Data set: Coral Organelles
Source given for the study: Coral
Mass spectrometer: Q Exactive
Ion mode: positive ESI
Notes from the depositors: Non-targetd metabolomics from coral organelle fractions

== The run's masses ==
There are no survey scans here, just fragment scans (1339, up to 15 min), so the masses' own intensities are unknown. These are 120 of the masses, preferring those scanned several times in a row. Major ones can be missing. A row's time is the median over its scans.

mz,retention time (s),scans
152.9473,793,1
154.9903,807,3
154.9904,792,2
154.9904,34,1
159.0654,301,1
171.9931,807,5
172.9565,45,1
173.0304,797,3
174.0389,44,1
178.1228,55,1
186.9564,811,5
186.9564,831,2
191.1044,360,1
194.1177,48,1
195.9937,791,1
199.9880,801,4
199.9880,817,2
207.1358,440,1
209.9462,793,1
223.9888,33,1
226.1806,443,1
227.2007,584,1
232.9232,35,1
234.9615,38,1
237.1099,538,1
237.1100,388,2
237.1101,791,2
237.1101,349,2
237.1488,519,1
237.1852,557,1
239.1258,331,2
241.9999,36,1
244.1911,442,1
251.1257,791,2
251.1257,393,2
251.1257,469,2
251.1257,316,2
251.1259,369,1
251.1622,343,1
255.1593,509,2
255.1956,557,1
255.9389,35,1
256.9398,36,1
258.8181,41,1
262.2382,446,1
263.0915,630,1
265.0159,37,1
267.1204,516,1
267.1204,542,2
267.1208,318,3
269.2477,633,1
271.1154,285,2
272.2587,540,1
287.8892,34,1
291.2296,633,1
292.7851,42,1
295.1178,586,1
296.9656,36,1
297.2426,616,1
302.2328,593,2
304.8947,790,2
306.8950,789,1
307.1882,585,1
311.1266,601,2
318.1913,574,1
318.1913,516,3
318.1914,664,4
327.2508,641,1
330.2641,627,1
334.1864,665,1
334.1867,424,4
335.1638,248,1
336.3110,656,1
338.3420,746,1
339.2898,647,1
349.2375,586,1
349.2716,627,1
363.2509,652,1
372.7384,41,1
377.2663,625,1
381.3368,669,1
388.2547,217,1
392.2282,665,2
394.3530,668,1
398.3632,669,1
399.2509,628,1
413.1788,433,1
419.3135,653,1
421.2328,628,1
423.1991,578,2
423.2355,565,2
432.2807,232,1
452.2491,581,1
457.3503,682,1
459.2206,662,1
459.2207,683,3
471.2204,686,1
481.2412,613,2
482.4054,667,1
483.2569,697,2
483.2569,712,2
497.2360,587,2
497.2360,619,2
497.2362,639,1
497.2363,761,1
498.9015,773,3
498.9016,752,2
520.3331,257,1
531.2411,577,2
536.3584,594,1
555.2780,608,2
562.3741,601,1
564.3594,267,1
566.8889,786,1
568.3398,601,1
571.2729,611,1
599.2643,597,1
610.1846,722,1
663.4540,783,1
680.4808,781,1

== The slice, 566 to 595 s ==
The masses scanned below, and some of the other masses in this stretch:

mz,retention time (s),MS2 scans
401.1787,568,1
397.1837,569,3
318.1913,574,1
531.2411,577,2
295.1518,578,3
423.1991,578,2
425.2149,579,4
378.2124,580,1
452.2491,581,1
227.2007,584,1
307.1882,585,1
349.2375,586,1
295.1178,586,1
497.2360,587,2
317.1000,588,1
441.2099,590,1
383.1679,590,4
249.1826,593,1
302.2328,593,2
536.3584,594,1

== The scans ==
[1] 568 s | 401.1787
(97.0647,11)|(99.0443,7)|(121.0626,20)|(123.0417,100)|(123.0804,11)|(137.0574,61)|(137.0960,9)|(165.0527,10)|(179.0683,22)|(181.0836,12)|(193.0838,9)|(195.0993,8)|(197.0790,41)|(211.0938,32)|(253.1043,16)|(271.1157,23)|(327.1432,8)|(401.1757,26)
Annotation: C17H30NaO9+; most likely C17H30O9 as [M+Na]+. No structure assigned. A better scan would help confirm this. (p = 0.81).
Peaks:
97.0647 C6H9O+
99.0443 C5H7O2+
121.0626 C6H10NaO+
137.0960 C9H13O+
165.0527 C7H10NaO3+
181.0836 C8H14NaO3+
197.0790 C8H14NaO4+
211.0938 C9H16NaO4+
253.1043 C11H18NaO5+
271.1157 C11H20NaO6+
327.1432 C16H23O7+
401.1757 C17H30NaO9+ (precursor)

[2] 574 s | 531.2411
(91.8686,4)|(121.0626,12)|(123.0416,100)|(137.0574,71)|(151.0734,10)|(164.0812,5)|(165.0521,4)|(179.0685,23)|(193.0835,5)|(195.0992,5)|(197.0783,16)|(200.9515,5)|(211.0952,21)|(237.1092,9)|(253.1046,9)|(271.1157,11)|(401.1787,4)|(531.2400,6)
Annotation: Ranked ion formulas (unconfirmed): C23H40NaO12+, score 0.30.

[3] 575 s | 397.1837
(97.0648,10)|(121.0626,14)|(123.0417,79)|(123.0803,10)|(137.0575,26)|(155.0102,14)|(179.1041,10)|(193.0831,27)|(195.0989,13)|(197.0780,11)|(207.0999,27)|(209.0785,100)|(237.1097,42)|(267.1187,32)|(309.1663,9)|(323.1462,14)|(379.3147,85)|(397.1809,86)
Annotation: Fragments with one fitting formula: 97.0648 C6H9O+.

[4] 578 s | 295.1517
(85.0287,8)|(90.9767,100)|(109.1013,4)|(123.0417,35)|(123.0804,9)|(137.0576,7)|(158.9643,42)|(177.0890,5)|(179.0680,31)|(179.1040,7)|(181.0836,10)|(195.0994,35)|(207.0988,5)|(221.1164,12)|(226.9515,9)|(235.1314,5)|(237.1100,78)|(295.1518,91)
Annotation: Tentative composition C14H24NaO5+. (p = 0.58).
Peaks:
85.0287 C4H5O2+
177.0890 C9H14NaO2+
179.1040 C9H16NaO2+
181.0836 C8H14NaO3+
207.0988 C10H16NaO3+ (C4H8O2 lost)
221.1164 C13H17O3+
235.1314 C12H20NaO3+ (C2H4O2 lost)
295.1518 C14H24NaO5+ (precursor)

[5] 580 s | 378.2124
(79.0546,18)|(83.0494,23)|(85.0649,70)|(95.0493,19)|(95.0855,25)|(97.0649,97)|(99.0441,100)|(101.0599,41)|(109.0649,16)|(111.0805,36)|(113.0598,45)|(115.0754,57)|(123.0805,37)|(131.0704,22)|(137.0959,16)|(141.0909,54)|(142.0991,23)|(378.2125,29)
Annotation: C17H32NO8+; most likely C17H28O8 as [M+NH4]+. No structure assigned. (p = 0.77).
Peaks:
79.0546 C6H7+
83.0494 C5H7O+
85.0649 C5H9O+
95.0493 C6H7O+
95.0855 C7H11+
97.0649 C6H9O+
99.0441 C5H7O2+
101.0599 C5H9O2+
109.0649 C7H9O+
111.0805 C7H11O+
113.0598 C6H9O2+
115.0754 C6H11O2+
131.0704 C6H11O3+
137.0959 C9H13O+
141.0909 C8H13O2+
378.2125 C17H32NO8+ (precursor)
Structure candidates for C17H28O8 [M+NH4]+, most likely first:
C(OCC(COCC1CO1)(COCC1CO1)COCC1CO1)C1CO1, p=0.22
something else, p=0.78

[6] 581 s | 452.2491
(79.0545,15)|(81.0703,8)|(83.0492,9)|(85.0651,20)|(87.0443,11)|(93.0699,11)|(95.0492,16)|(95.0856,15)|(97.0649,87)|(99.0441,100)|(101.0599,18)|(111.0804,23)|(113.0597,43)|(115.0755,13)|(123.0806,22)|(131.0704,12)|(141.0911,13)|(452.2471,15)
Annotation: C20H38NO10+; most likely C20H34O10 as [M+NH4]+. No structure assigned. (p = 0.76).
Peaks:
79.0545 C6H7+
81.0703 C6H9+
83.0492 C5H7O+
85.0651 C5H9O+
87.0443 C4H7O2+
93.0699 C7H9+
95.0492 C6H7O+
95.0856 C7H11+
97.0649 C6H9O+
99.0441 C5H7O2+
101.0599 C5H9O2+
111.0804 C7H11O+
113.0597 C6H9O2+
115.0755 C6H11O2+
131.0704 C6H11O3+
141.0911 C8H13O2+
452.2471 C20H38NO10+ (precursor)

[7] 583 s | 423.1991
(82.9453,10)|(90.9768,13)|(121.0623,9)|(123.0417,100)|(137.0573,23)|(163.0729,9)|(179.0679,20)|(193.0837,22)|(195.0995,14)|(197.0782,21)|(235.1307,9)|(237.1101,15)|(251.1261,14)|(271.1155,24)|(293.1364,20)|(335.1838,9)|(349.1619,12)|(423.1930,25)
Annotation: C20H32NaO8+; most likely C20H32O8 as [M+Na]+. No structure assigned. (p = 0.84).
Peaks:
121.0623 C6H10NaO+
163.0729 C8H12NaO2+
197.0782 C8H14NaO4+
235.1307 C12H20NaO3+
251.1261 C12H20NaO4+
271.1155 C11H20NaO6+
293.1364 C14H22NaO5+
335.1838 C17H28NaO5+ (C3H4O3 lost)
349.1619 C17H26NaO6+ (C3H6O2 lost)

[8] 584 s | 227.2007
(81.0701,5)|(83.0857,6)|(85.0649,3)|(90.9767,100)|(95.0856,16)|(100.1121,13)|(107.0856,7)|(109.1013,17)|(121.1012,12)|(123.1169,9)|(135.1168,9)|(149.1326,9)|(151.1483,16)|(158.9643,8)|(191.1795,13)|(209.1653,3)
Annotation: C14H27O2+; most likely C14H26O2 as [M+H]+. No structure assigned. Much of the strong signal is not assigned to this ion.

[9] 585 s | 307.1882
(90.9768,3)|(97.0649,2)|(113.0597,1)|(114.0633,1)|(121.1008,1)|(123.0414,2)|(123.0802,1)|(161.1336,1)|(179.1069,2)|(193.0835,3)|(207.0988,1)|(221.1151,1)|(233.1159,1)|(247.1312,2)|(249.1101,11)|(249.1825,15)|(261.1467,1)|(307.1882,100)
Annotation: Tentative composition C16H28NaO4+. Another ion of the same compound would help confirm this. (p = 0.60).
Peaks:
97.0649 C6H9O+
113.0597 C6H9O2+
121.1008 C9H13+
179.1069 C11H15O2+
207.0988 C10H16NaO3+
221.1151 C11H18NaO3+ (C5H10O lost)
233.1159 C12H18NaO3+ (C4H10O lost)
247.1312 C13H20NaO3+ (C3H8O lost)
249.1101 C12H18NaO4+ (C4H10 lost)
249.1825 C14H26NaO2+ (C2H2O2 lost)
261.1467 C14H22NaO3+ (C2H6O lost)
307.1882 C16H28NaO4+ (precursor)

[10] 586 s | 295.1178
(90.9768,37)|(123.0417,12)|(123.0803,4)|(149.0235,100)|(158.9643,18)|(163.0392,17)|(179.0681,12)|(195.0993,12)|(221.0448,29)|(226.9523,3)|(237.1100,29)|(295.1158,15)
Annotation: C15H19O6+; most likely C15H18O6 as [M+H]+. No structure assigned. (p = 0.81). Class: Benzene and substituted derivatives.
Peaks:
149.0235 C8H5O3+
163.0392 C9H7O3+
221.0448 C11H9O5+ (C4H10O lost)
295.1158 C15H19O6+ (precursor)

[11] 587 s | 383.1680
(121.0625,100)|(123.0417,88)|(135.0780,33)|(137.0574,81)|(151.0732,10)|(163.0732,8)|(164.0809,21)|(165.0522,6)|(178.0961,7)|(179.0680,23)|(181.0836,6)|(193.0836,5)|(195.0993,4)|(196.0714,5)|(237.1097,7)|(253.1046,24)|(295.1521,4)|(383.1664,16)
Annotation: C17H28NaO8+; most likely C17H28O8 as [M+Na]+. No structure assigned. (p = 0.82).
Peaks:
121.0625 C6H10NaO+
135.0780 C7H12NaO+
151.0732 C7H12NaO2+
163.0732 C8H12NaO2+
165.0522 C7H10NaO3+
181.0836 C8H14NaO3+
253.1046 C11H18NaO5+
383.1664 C17H28NaO8+ (precursor)

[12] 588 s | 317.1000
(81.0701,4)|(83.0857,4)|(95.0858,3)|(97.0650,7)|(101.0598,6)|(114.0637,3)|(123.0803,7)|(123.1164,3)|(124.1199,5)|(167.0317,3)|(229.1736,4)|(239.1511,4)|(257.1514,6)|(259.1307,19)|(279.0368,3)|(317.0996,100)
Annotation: Appears at about the same time as scan 10, and the two masses fit one molecule, C15H18O6, as [M+H]+ there and [M+Na]+ here. The ion is then C15H18NaO6+.

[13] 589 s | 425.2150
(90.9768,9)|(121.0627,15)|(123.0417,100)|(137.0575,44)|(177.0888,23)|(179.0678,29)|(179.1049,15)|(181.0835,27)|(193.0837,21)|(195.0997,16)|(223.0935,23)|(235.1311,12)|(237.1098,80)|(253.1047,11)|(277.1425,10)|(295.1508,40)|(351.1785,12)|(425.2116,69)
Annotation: Ranked ion formulas (unconfirmed): C20H34NaO8+, score 0.32.

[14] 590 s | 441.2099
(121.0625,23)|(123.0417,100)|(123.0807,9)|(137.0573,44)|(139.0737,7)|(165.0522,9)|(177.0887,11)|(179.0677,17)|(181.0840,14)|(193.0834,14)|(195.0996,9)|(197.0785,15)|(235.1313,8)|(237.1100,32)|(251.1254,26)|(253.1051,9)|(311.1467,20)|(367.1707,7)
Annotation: C20H34NaO9+; most likely C20H34O9 as [M+Na]+. No structure assigned. (p = 0.87).
Peaks:
121.0625 C6H10NaO+
139.0737 C6H12NaO2+
165.0522 C7H10NaO3+
177.0887 C9H14NaO2+
181.0840 C8H14NaO3+
197.0785 C8H14NaO4+
235.1313 C12H20NaO3+
251.1254 C12H20NaO4+
253.1051 C11H18NaO5+
311.1467 C14H24NaO6+

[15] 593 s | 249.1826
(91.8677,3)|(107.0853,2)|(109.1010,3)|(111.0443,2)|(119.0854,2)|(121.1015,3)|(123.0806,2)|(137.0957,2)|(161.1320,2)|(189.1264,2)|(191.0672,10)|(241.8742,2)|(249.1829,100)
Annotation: Composition C14H26NaO2+; not identified further. Another ion of the same compound would help confirm this.

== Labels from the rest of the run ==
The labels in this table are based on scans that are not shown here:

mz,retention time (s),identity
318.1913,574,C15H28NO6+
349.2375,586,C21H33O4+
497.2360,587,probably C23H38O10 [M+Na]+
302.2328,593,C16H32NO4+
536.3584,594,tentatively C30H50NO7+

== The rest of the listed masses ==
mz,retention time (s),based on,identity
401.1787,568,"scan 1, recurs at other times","probably C17H30O9 [M+Na]+ (perhaps background, or a peak's tail)"
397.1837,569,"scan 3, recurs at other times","no label (perhaps background, or a peak's tail)"
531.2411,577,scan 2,no label
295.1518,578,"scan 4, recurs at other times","tentatively C14H24NaO5+ (perhaps background, or a peak's tail)"
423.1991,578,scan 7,probably C20H32O8 [M+Na]+
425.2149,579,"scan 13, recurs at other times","no label (perhaps background, or a peak's tail)"
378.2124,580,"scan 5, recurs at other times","probably C17H28O8 [M+NH4]+ (perhaps background, or a peak's tail)"
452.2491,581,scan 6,probably C20H34O10 [M+NH4]+
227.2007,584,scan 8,probably C14H26O2 [M+H]+ (the spectrum may be mixed)
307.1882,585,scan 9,tentatively C16H28NaO4+
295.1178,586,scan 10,probably C15H18O6 [M+H]+
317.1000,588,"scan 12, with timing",probably [M+Na]+ of the molecule that gives 295.1178 (C15H18O6)
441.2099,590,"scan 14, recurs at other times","probably C20H34O9 [M+Na]+ (perhaps background, or a peak's tail)"
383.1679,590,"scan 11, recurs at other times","probably C17H28O8 [M+Na]+ (perhaps background, or a peak's tail)"
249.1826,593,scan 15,probably C14H26NaO2+

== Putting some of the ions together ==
- At 586 s, 2 masses probably come from one molecule, C15H18O6: 295.1178 [M+H]+ and 317.1000 [M+Na]+.